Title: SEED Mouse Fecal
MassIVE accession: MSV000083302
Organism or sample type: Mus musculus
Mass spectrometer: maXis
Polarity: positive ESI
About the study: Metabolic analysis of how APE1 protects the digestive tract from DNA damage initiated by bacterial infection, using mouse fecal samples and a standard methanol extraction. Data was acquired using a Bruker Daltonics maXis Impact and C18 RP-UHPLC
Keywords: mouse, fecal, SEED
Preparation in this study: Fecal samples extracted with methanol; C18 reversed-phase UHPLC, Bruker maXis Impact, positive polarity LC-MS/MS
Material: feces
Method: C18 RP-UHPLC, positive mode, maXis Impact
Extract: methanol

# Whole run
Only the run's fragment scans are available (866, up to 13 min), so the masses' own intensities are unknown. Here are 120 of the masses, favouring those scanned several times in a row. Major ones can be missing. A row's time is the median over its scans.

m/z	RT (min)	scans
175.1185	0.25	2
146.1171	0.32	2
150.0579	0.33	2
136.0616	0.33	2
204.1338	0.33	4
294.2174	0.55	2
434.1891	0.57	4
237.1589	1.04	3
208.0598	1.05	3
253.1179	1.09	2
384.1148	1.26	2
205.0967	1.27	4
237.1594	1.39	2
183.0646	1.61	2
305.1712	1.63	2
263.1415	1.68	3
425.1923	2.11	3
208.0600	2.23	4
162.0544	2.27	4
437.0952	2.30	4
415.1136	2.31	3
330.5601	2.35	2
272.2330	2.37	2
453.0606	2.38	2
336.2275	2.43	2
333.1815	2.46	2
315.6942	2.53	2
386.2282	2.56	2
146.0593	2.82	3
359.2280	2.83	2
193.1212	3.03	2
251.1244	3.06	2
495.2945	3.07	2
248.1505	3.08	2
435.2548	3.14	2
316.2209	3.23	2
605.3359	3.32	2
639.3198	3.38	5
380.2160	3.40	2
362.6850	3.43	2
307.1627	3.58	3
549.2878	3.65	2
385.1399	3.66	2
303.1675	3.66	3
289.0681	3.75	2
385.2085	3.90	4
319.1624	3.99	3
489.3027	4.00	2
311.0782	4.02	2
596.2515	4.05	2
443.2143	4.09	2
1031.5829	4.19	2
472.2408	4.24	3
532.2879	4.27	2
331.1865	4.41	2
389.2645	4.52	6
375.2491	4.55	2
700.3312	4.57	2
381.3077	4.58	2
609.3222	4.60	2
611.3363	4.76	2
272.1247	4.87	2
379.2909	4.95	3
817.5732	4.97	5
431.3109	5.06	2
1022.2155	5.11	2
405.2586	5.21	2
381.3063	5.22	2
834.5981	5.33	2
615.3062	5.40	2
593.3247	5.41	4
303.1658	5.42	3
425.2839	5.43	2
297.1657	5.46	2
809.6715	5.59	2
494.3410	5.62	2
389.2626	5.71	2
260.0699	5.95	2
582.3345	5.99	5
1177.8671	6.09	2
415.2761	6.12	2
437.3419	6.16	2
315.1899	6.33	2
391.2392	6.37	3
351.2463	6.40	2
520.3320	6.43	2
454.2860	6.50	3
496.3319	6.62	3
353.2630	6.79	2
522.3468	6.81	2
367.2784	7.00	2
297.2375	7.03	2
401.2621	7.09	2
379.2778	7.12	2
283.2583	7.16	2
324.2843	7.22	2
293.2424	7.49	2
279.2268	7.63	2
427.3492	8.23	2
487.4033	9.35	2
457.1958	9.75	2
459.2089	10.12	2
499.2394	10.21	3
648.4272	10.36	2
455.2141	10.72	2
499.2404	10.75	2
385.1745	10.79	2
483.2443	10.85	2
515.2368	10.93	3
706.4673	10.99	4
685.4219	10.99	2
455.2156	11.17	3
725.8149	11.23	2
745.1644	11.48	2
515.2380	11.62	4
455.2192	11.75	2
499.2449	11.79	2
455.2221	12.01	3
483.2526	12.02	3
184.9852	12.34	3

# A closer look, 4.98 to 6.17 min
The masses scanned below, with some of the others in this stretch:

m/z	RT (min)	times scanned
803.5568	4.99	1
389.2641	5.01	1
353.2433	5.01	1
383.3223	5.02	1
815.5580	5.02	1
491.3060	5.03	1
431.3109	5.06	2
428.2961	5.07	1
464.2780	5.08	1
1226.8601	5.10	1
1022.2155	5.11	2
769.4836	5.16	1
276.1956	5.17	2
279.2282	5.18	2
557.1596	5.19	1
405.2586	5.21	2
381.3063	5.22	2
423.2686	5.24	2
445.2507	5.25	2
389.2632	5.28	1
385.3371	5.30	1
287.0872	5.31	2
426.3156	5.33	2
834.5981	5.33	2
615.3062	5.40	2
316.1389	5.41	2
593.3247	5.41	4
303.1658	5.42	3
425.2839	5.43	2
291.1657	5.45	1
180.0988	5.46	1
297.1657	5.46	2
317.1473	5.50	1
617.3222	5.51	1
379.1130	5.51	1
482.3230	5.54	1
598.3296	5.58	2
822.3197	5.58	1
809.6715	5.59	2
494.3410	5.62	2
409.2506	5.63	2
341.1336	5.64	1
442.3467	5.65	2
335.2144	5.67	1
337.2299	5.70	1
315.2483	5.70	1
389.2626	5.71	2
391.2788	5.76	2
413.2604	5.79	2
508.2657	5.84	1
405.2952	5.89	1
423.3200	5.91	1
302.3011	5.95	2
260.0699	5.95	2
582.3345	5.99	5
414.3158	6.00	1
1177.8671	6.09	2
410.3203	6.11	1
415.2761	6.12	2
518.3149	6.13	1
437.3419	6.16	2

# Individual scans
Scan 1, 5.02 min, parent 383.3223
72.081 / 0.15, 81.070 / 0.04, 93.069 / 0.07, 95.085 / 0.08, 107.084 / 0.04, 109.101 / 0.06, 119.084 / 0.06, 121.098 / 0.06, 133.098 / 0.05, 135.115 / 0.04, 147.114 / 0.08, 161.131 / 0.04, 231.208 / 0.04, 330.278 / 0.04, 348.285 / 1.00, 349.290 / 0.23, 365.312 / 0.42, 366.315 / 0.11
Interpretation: C22H43N2O3+; most likely C22H42N2O3 as [M+H]+. No structure assigned. Confidence 0.85.
Fragment ions:
- 72.081 C4H10N+
- 81.070 C6H9+
- 93.069 C7H9+
- 95.085 C7H11+
- 109.101 C8H13+
- 119.084 C9H11+
- 121.098 C4H13N2O2+
- 133.098 C5H13N2O2+
- 135.115 C10H15+
- 161.131 C12H17+
- 231.208 C12H27N2O2+
- 330.278 C22H36NO+
- 348.285 C22H38NO2+
- 365.312 C22H41N2O2+

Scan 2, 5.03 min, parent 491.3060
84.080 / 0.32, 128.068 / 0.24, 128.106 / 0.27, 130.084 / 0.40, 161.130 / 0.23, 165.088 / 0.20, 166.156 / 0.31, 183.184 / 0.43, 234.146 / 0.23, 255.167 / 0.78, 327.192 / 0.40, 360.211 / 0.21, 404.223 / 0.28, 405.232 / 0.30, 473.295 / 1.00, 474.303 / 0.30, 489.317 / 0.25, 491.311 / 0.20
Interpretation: C27H43N2O6+; most likely C27H42N2O6 as [M+H]+. No structure assigned. Confidence 0.72.
Fragment ions:
- 84.080 C5H10N+
- 128.068 C6H10NO2+
- 128.106 C7H14NO+
- 161.130 C12H17+
- 165.088 C10H13O2+
- 183.184 C11H23N2+
- 234.146 C14H20NO2+
- 255.167 C13H23N2O3+
- 360.211 C21H30NO4+
- 405.232 C22H33N2O5+
- 473.295 C27H41N2O5+
- 491.311 C27H43N2O6+ (precursor)

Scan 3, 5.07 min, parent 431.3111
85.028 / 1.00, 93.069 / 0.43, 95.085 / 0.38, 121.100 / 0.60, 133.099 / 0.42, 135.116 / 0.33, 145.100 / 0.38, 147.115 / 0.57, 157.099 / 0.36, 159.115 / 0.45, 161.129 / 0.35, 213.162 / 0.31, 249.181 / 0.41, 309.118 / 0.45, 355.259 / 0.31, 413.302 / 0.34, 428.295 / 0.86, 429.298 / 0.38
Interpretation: Ion formula C27H43O4+; adduct and structure open. Confidence 0.99.
Fragment ions:
- 85.028 C4H5O2+
- 93.069 C7H9+
- 95.085 C7H11+
- 121.100 C9H13+
- 133.099 C10H13+
- 135.116 C10H15+
- 145.100 C11H13+
- 147.115 C11H15+
- 157.099 C12H13+
- 159.115 C12H15+
- 213.162 C16H21+
- 249.181 C16H25O2+
- 355.259 C24H35O2+
- 413.302 C27H41O3+

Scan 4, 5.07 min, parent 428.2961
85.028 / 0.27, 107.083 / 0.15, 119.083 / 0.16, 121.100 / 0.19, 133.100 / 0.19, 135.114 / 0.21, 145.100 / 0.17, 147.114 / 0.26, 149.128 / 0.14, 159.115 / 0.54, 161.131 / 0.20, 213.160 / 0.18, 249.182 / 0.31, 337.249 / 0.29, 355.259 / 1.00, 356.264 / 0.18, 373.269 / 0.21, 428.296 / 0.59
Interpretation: Ion formula C23H42NO6+; adduct and structure open. A better scan would help confirm this. Confidence 0.97.
Fragment ions:
- 85.028 C4H5O2+
- 121.100 C9H13+
- 133.100 C10H13+
- 145.100 C11H13+
- 159.115 C12H15+
- 161.131 C12H17+
- 213.160 C16H21+
- 249.182 C16H25O2+
- 428.296 C23H42NO6+ (precursor)

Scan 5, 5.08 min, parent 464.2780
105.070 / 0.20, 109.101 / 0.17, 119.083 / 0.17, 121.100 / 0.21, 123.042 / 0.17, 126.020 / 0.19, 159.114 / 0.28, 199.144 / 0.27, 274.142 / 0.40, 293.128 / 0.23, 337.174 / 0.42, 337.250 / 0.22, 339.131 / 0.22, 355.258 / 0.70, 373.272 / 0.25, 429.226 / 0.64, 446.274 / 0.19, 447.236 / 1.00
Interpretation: Unassigned.

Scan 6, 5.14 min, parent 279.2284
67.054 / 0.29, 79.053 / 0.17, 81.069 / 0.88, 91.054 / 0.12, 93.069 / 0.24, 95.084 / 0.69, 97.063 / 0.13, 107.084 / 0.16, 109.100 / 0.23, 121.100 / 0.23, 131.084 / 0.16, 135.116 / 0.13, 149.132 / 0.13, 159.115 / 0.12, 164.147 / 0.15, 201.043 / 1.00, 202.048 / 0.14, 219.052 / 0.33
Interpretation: Ion formula C18H31O2+; adduct and structure open. A better scan would help confirm this. Confidence 0.95.
Fragment ions:
- 67.054 C5H7+
- 79.053 C6H7+
- 81.069 C6H9+
- 91.054 C7H7+
- 93.069 C7H9+
- 95.084 C7H11+
- 97.063 C6H9O+
- 107.084 C8H11+
- 109.100 C8H13+
- 121.100 C9H13+
- 131.084 C10H11+
- 135.116 C10H15+
- 149.132 C11H17+

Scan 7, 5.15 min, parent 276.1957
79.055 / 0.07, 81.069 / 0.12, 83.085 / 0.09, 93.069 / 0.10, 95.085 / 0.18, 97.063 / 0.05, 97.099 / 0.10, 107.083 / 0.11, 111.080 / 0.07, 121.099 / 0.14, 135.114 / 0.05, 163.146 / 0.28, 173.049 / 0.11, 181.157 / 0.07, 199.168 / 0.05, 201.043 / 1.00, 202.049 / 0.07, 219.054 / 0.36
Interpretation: By mass alone: 97.099 C7H13+, 83.085 C6H11+, 79.055 C6H7+.

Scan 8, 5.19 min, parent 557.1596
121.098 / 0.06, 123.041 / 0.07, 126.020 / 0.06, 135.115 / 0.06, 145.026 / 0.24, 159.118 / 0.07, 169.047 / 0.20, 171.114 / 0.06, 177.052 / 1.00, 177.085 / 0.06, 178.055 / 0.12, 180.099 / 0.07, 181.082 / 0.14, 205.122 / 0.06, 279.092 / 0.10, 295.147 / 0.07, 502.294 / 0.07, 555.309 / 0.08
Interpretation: Best ion formula, uncertain: C26H30NaO12+. Confidence 0.52.
Fragment ions:
- 123.041 C5H8NaO2+
- 159.118 C12H15+
- 177.052 C8H10NaO3+
- 181.082 C8H14NaO3+
- 205.122 C13H17O2+

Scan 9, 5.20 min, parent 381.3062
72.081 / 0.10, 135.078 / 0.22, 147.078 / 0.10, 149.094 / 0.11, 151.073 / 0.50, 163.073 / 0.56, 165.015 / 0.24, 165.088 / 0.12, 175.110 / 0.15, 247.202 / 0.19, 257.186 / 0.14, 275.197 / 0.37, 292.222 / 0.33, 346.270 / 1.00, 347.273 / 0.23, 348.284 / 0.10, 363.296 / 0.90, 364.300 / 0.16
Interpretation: Ion formula C22H41N2O3+; adduct and structure open. A better scan would help confirm this. Confidence 0.90.
Fragment ions:
- 72.081 C4H10N+
- 135.078 C9H11O+
- 147.078 C10H11O+
- 149.094 C10H13O+
- 151.073 C9H11O2+
- 163.073 C10H11O2+
- 165.088 C10H13O2+
- 175.110 C12H15O+
- 257.186 C13H25N2O3+
- 292.222 C18H30NO2+
- 346.270 C22H36NO2+
- 363.296 C22H39N2O2+

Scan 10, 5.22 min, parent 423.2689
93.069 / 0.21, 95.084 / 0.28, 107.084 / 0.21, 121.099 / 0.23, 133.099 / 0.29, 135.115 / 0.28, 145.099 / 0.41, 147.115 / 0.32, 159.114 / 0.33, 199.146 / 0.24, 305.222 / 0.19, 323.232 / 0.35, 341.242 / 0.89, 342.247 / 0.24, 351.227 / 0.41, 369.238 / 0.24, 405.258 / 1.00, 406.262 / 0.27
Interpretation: C24H39O6+; most likely C24H38O6 as [M+H]+. No structure assigned. Confidence 0.94.
Fragment ions:
- 93.069 C7H9+
- 95.084 C7H11+
- 107.084 C8H11+
- 121.099 C9H13+
- 133.099 C10H13+
- 135.115 C10H15+
- 145.099 C11H13+
- 147.115 C11H15+
- 159.114 C12H15+
- 199.146 C15H19+
- 305.222 C23H29+
- 323.232 C23H31O+
- 341.242 C23H33O2+
- 351.227 C24H31O2+
- 369.238 C24H33O3+
- 405.258 C24H37O5+

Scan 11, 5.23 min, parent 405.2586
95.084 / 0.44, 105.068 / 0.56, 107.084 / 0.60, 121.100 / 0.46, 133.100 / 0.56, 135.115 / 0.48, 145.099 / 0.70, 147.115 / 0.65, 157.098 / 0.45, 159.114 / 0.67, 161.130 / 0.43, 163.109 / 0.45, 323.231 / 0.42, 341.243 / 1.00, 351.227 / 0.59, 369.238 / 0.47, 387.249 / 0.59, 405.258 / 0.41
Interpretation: Appears at about the same time as scan 10, and the two masses fit one molecule, C24H38O6, as [M+H]+ there and [M+H-H2O]+ here. So this ion is probably C24H37O5+.
Fragment ions:
- 95.084 C7H11+
- 105.068 C8H9+
- 107.084 C8H11+
- 121.100 C9H13+
- 133.100 C10H13+
- 135.115 C10H15+
- 145.099 C11H13+
- 147.115 C11H15+
- 161.130 C12H17+
- 341.243 C23H33O2+
- 351.227 C24H31O2+
- 369.238 C24H33O3+
- 387.249 C24H35O4+
- 405.258 C24H37O5+ (precursor)

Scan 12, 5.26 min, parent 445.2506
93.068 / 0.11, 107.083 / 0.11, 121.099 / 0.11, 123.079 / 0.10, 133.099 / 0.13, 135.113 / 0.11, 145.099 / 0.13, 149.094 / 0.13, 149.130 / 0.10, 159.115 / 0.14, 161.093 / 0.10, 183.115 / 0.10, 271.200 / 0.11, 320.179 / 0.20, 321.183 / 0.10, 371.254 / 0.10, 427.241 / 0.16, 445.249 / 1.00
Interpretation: Appears at about the same time as scan 10, and together they fit one molecule, C24H38O6, as [M+H]+ there and [M+Na]+ here. So this ion is probably C24H38NaO6+.
Fragment ions:
- 161.093 C9H14NaO+
- 271.200 C17H28NaO+
- 371.254 C22H36NaO3+
- 427.241 C24H36NaO5+
- 445.249 C24H38NaO6+ (precursor)

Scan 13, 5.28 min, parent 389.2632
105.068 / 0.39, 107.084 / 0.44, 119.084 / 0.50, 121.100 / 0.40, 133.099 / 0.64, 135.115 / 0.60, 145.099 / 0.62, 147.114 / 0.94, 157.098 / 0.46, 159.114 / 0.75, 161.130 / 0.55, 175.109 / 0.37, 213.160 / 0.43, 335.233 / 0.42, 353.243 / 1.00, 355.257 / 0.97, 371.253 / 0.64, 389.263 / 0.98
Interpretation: Ion formula C24H37O4+; adduct and structure open. Confidence 1.00.
Ranked candidates for C24H36O4 [M+H]+:
- 3,7-Diketocholanic acid, CC(CCC(=O)O)C1CCC2C3C(=O)CC4CC(=O)CCC4(C)C3CCC12C 7%
- 3,6-Diketocholanic acid, CC(CCC(=O)O)C1CCC2C3CC(=O)C4CC(=O)CCC4(C)C3CCC12C 4%
- none of these 89%
Fragment ions:
- 105.068 C8H9+
- 107.084 C8H11+
- 119.084 C9H11+
- 121.100 C9H13+
- 133.099 C10H13+
- 135.115 C10H15+
- 145.099 C11H13+
- 161.130 C12H17+
- 175.109 C12H15O+
- 213.160 C16H21+
- 335.233 C24H31O+
- 353.243 C24H33O2+
- 371.253 C24H35O3+
- 389.263 C24H37O4+ (precursor)

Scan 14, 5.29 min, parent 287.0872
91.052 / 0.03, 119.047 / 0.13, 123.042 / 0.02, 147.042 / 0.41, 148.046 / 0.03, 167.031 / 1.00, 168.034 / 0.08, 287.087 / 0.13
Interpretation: [M+H]+ of C16H14O5; a weak lead is Sakuranetin, COc1cc(O)c2c(c1)OC(c1ccc(O)cc1)CC2=O or something close to it. Confidence 0.64.
Fragment ions:
- 119.047 C8H7O+
- 147.042 C9H7O2+
- 167.031 C8H7O4+
- 287.087 C16H15O5+ (precursor)

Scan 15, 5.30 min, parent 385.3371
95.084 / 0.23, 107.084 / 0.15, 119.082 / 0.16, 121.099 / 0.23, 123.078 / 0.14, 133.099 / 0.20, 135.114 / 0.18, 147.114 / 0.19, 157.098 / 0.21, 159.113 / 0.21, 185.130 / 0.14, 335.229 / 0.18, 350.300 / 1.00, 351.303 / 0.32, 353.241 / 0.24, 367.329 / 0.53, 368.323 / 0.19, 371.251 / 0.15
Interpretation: C22H45N2O3+; most likely C22H44N2O3 as [M+H]+. No structure assigned. A better scan would help confirm this. Confidence 0.78.
Fragment ions:
- 95.084 C7H11+
- 107.084 C8H11+
- 119.082 C4H11N2O2+
- 121.099 C9H13+
- 123.078 C8H11O+
- 133.099 C10H13+
- 135.114 C10H15+
- 147.114 C6H15N2O2+
- 159.113 C7H15N2O2+
- 350.300 C22H40NO2+
- 367.329 C22H43N2O2+

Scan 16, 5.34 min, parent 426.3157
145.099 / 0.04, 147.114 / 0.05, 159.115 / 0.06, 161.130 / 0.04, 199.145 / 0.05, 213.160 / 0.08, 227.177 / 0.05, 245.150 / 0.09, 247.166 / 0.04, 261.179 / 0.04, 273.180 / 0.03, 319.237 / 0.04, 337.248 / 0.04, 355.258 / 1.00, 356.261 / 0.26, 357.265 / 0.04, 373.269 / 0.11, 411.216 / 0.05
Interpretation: cholic acid, CC(CCC(=O)O)C1CCC2C3C(O)CC4CC(O)CCC4(C)C3CC(O)C12C or a close isomer (C24H40O5, [M+NH4]+). Confidence 0.99.
Ranked candidates for C24H40O5 [M+NH4]+:
- cholic acid, CC(CCC(=O)O)C1CCC2C3C(O)CC4CC(O)CCC4(C)C3CC(O)C12C 45%
- Muricholic acid, CC(CCC(=O)O)C1CCC2C3C(O)C(O)C4CC(O)CCC4(C)C3CCC12C 10%
- CC(CCC(=O)O)C1C(O)CC2C3C(O)CC4CCCCC4(C)C3CC(O)C21C 7%
- CC(CCC(=O)O)C1CC(O)C2C3CCC4CC(O)CCC4(C)C3C(O)CC12C 5%
- 1,3,12-Trihydroxycholan-24-oic acid, CC(CCC(=O)O)C1CCC2C3CCC4CC(O)CC(O)C4(C)C3CC(O)C12C 4%
- none of these 29%
Fragment ions:
- 159.115 C12H15+
- 199.145 C15H19+
- 227.177 C17H23+
- 337.248 C24H33O+
- 355.258 C24H35O2+
- 373.269 C24H37O3+

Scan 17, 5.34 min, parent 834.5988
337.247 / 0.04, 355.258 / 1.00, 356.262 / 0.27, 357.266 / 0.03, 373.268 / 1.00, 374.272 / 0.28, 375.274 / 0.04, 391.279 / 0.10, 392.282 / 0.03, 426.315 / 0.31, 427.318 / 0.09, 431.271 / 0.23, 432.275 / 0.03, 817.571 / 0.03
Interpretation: Elutes with scan 16, and together they fit one molecule, C24H40O5, as [M+NH4]+ there and [2M+NH4]+ here. That would make the ion C48H84NO10+.
Fragment ions:
- 337.247 C24H33O+
- 355.258 C24H35O2+
- 373.268 C24H37O3+
- 391.279 C24H39O4+
- 431.271 C33H35+

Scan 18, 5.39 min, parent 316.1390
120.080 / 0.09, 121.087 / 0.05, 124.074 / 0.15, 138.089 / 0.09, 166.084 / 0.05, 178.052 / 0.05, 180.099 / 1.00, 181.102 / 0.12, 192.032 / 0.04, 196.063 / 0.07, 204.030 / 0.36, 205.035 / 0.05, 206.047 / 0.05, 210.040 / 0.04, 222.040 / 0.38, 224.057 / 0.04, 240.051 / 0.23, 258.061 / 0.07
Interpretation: Likely calcium adduct ion: CaC13H26NO5+. Confidence 0.51.

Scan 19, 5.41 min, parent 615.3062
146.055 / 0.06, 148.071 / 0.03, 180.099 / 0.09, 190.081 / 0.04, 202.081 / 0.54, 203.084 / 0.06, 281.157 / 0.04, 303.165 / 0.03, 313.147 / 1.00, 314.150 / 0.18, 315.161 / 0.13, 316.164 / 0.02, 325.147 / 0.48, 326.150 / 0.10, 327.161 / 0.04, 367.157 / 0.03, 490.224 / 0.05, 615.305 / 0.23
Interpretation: [M+Na]+ of C33H44N4O6; best candidate, uncertain: Urobilinogen, CCC1=C(C)C(Cc2[nH]c(Cc3[nH]c(CC4NC(=O)C(C)=C4CC)c(C)c3CCC(=O)O)c(CCC(=O)O)c2C)NC1=O. Confidence 0.57. Class: Tetrapyrroles and derivatives.
Ranked candidates for C33H44N4O6 [M+Na]+:
- Urobilinogen, CCC1=C(C)C(Cc2[nH]c(Cc3[nH]c(CC4NC(=O)C(C)=C4CC)c(C)c3CCC(=O)O)c(CCC(=O)O)c2C)NC1=O 57%
- CCC1=C(C)C(Cc2[nH]c(Cc3[nH]c(CC4NC(=O)C(CC)=C4C)c(C)c3CCC(=O)O)c(CCC(=O)O)c2C)NC1=O 16%
- none of these 27%

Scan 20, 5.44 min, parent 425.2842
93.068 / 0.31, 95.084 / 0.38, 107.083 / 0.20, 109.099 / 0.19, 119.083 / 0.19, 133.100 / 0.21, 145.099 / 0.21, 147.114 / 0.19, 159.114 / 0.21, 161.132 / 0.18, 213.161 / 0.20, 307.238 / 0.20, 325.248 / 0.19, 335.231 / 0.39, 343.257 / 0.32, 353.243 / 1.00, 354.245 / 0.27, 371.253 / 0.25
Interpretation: C24H41O6+; most likely C24H40O6 as [M+H]+. No structure assigned. Confidence 0.94.
Ranked candidates for C24H40O6 [M+H]+:
- CC(CCC(=O)O)C1CCC2C3C(O)C(O)C4CC(O)CCC4(C)C3CC(O)C12C 25%
- CC(CCC(=O)O)C1CCC2C3C(O)C(O)C4CC(O)C(O)CC4(C)C3CCC12C 7%
- CC(CCC(=O)O)C1(O)CCC2C3C(O)CC4(O)CC(O)CCC4(C)C3CCC21C 5%
- CC(CC(O)C(=O)O)C1CCC2C3C(O)C(O)C4CC(O)CCC4(C)C3CCC12C (in silico) 4%
- none of these 59%
Fragment ions:
- 93.068 C7H9+
- 95.084 C7H11+
- 109.099 C8H13+
- 133.100 C10H13+
- 145.099 C11H13+
- 159.114 C12H15+
- 161.132 C12H17+
- 213.161 C16H21+
- 307.238 C23H31+
- 325.248 C23H33O+
- 353.243 C24H33O2+
- 371.253 C24H35O3+

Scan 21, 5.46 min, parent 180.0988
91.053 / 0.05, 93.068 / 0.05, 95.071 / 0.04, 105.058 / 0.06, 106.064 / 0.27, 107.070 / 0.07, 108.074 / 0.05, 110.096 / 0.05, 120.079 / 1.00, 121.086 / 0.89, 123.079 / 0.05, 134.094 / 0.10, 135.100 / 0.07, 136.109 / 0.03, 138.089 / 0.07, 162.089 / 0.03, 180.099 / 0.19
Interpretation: Best ion formula, uncertain: C10H14NO2+. A better scan would help confirm this. Confidence 0.60.
Fragment ions:
- 91.053 C7H7+
- 93.068 C7H9+
- 106.064 C7H8N+
- 110.096 C7H12N+
- 120.079 C8H10N+
- 123.079 C8H11O+
- 134.094 C9H12N+
- 138.089 C8H12NO+

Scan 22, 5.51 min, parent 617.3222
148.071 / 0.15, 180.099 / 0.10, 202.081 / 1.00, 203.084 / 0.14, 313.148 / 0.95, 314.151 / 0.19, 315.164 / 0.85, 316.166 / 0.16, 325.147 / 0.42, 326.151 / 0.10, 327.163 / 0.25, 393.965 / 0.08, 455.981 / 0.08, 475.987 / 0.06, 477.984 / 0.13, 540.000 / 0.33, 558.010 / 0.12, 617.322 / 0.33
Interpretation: [M+Na]+ of C33H44N4O6; best candidate, uncertain: Urobilinogen, CCC1=C(C)C(Cc2[nH]c(Cc3[nH]c(CC4NC(=O)C(C)=C4CC)c(C)c3CCC(=O)O)c(CCC(=O)O)c2C)NC1=O. The selected precursor is its M+2 isotope peak. Confidence 0.52.

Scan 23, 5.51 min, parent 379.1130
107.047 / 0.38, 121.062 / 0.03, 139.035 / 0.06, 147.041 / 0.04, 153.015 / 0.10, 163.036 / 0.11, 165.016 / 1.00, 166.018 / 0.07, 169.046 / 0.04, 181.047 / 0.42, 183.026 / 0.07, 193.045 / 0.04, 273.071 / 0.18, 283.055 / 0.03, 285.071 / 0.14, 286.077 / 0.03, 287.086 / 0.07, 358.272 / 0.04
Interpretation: C22H19O6+; most likely C22H18O6 as [M+H]+. No structure assigned. A better scan would help confirm this. Confidence 0.73.
Ranked candidates for C22H18O6 [M+H]+:
- Phelligrin A, O=C1CC(c2ccc(O)cc2)Oc2cc(O)c(Cc3ccccc3O)c(O)c21 10%
- O=C1CC(c2ccc(O)cc2)Oc2c(Cc3ccccc3O)c(O)cc(O)c21 (in silico) 3%
- none of these 87%
Fragment ions:
- 107.047 C7H7O+
- 165.016 C8H5O4+
- 181.047 C9H9O4+

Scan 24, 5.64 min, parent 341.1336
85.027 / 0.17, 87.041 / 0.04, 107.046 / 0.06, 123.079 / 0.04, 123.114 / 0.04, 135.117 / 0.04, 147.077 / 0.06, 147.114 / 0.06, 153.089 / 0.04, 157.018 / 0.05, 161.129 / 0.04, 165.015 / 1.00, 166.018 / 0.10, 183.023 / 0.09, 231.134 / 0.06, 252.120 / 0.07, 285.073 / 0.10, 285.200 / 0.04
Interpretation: [M+H]+ of C20H20O5; best candidate, uncertain: 8-Prenylnaringenin, CC(C)=CCc1c(O)cc(O)c2c1OC(c1ccc(O)cc1)CC2=O. Confidence 0.58.
Ranked candidates for C20H20O5 [M+H]+:
- 8-Prenylnaringenin, CC(C)=CCc1c(O)cc(O)c2c1OC(c1ccc(O)cc1)CC2=O 58%
- 6-Prenylnaringenin, CC(C)=CCc1c(O)cc2c(c1O)C(=O)CC(c1ccc(O)cc1)O2 4%
- none of these 38%
Fragment ions:
- 85.027 C4H5O2+
- 123.079 C8H11O+
- 135.117 C10H15+
- 165.015 C8H5O4+
- 285.073 C16H13O5+

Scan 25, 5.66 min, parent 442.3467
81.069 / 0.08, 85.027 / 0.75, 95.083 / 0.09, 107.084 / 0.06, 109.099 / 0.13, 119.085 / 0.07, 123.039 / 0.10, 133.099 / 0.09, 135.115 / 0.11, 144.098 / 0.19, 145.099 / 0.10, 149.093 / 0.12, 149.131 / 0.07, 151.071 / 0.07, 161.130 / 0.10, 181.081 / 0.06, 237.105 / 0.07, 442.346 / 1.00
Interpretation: Ion formula C25H48NO5+; adduct and structure open. Confidence 0.91.
Fragment ions:
- 81.069 C6H9+
- 85.027 C4H5O2+
- 107.084 C8H11+
- 109.099 C8H13+
- 119.085 C9H11+
- 133.099 C10H13+
- 135.115 C10H15+
- 145.099 C11H13+
- 149.131 C11H17+
- 161.130 C12H17+
- 442.346 C25H48NO5+ (precursor)

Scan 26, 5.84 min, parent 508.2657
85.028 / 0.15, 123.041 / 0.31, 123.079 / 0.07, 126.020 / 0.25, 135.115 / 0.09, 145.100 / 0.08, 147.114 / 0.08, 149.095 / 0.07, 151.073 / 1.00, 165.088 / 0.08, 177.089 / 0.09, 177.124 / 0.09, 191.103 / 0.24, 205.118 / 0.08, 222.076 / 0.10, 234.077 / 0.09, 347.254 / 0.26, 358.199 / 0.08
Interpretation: Best ion formula, uncertain: C27H42NO6S+. Confidence 0.62.
Ranked candidates for C27H41NO6S [M+H]+:
- CC(=CCCC1(C)CCc2cc(O)c(C)c(C)c2O1)CCC=C(C)CCC(=O)NCCS(=O)(=O)O (in silico) 13%
- none of these 87%
Fragment ions:
- 85.028 C4H5O2+
- 123.079 C8H11O+
- 126.020 C2H8NO3S+
- 135.115 C10H15+
- 145.100 C11H13+
- 149.095 C10H13O+
- 151.073 C9H11O2+
- 177.089 C11H13O2+
- 347.254 C22H35O3+

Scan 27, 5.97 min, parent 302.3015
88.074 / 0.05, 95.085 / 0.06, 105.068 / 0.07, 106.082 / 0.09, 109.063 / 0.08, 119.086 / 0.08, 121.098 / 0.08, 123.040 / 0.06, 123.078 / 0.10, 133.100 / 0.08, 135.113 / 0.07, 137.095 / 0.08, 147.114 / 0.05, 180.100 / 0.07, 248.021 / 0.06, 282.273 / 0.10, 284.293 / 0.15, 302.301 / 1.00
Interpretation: Ion formula C18H40NO2+; adduct and structure open. A better scan would help confirm this.

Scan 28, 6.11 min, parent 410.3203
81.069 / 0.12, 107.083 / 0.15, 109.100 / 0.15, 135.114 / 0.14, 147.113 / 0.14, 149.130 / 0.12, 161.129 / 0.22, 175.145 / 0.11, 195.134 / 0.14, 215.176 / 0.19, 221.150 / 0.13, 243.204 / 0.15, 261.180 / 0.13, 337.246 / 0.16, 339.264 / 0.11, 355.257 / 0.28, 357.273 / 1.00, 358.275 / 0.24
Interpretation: Ion formula C24H44NO4+; adduct and structure open. A better scan would help confirm this. Some main peaks are unassigned, so the spectrum may be mixed.

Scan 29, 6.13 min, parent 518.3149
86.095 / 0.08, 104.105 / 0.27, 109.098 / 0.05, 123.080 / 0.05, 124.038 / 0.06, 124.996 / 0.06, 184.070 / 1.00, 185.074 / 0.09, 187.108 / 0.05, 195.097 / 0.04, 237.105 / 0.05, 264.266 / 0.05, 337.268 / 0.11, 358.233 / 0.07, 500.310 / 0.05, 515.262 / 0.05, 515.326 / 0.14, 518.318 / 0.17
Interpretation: Tentatively the lipid LPC 18:3 (C26H48NO7P, [M+H]+). A better scan would help confirm this. Confidence 0.51.
Fragment ions:
- 86.095 C5H12N+
- 104.105 C5H14NO+
- 123.080 C8H11O+
- 124.038 C6H6NO2+
- 264.266 C18H34N+
- 337.268 C21H37O3+
- 358.233 C15H37NO6P+
- 500.310 C26H47NO6P+
- 518.318 C26H49NO7P+ (precursor)

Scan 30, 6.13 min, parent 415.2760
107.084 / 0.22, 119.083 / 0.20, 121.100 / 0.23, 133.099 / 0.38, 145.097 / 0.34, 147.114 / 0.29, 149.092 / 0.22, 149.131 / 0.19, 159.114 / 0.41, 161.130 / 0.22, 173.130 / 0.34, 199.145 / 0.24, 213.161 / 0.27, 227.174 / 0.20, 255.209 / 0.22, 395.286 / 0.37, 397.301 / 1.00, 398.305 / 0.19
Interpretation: Ion formula C24H40NaO4+; adduct and structure open. Confidence 1.00. Class: Steroids and steroid derivatives.
Fragment ions:
- 149.092 C8H14NaO+

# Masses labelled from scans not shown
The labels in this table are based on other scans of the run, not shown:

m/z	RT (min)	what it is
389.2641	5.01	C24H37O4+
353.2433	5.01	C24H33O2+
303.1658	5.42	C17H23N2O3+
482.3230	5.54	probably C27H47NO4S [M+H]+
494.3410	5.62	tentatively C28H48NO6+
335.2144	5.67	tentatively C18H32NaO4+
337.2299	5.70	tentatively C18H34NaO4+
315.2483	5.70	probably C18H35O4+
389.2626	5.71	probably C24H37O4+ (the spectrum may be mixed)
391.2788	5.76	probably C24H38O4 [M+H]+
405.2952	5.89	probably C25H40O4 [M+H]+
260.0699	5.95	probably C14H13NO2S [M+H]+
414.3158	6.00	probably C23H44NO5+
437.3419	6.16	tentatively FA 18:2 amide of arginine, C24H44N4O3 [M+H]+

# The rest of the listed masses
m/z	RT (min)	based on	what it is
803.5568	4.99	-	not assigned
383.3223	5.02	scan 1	probably C22H42N2O3 [M+H]+
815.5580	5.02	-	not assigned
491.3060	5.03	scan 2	probably C27H42N2O6 [M+H]+
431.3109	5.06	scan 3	C27H43O4+
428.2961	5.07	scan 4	probably C23H42NO6+
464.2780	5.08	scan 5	not assigned
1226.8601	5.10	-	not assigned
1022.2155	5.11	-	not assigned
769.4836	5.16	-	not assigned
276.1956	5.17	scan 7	not assigned
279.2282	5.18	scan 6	probably C18H31O2+
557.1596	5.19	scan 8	tentatively C26H30NaO12+
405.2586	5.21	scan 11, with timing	probably [M+H-H2O]+ of the molecule that gives 423.2686 (C24H38O6)
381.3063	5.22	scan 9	probably C22H41N2O3+
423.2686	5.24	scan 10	probably C24H38O6 [M+H]+
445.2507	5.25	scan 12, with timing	probably [M+Na]+ of the molecule that gives 423.2686 (C24H38O6)
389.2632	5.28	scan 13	C24H37O4+
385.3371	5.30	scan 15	probably C22H44N2O3 [M+H]+
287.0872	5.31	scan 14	tentatively Sakuranetin or an isomer, C16H14O5 [M+H]+
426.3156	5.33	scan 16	cholic acid or an isomer, C24H40O5 [M+NH4]+
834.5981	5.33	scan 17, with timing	probably [2M+NH4]+ of the molecule that gives 426.3156 (cholic acid or an isomer)
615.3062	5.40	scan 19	tentatively Urobilinogen, C33H44N4O6 [M+Na]+
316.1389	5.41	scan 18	probably a calcium adduct ion
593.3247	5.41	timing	probably [M+H]+ of the molecule that gives 615.3062 (tentatively Urobilinogen)
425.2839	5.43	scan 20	probably C24H40O6 [M+H]+
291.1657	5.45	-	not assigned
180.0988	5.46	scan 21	tentatively C10H14NO2+
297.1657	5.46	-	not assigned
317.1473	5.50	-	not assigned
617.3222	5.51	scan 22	perhaps an isotope peak of C33H44N4NaO6+
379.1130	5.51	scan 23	probably C22H18O6 [M+H]+
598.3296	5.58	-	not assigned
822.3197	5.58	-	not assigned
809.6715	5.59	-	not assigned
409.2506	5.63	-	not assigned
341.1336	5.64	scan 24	tentatively 8-Prenylnaringenin, C20H20O5 [M+H]+
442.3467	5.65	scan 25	C25H48NO5+
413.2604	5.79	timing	probably [M+Na]+ of the molecule that gives 391.2788 (C24H38O4)
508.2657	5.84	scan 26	tentatively C27H42NO6S+
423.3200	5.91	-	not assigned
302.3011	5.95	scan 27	probably C18H40NO2+
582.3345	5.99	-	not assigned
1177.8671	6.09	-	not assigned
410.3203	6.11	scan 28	probably C24H44NO4+ (the spectrum may be mixed)
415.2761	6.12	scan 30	C24H40NaO4+
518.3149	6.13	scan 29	tentatively LPC 18:3, C26H48NO7P [M+H]+

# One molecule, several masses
- At 5.24 min, 3 masses probably come from one molecule, C24H38O6: 423.2686 [M+H]+, 445.2507 [M+Na]+ and 405.2586 [M+H-H2O]+.
- At 5.33 min, 2 masses probably come from one molecule, cholic acid or an isomer (C24H40O5): 426.3156 [M+NH4]+ and 834.5981 [2M+NH4]+.
- At 5.40 min, 2 masses probably come from one molecule, tentatively Urobilinogen (C33H44N4O6): 615.3062 [M+Na]+ and 593.3247 [M+H]+.
- At 5.76 min, 2 masses probably come from one molecule, C24H38O4: 391.2788 [M+H]+ and 413.2604 [M+Na]+.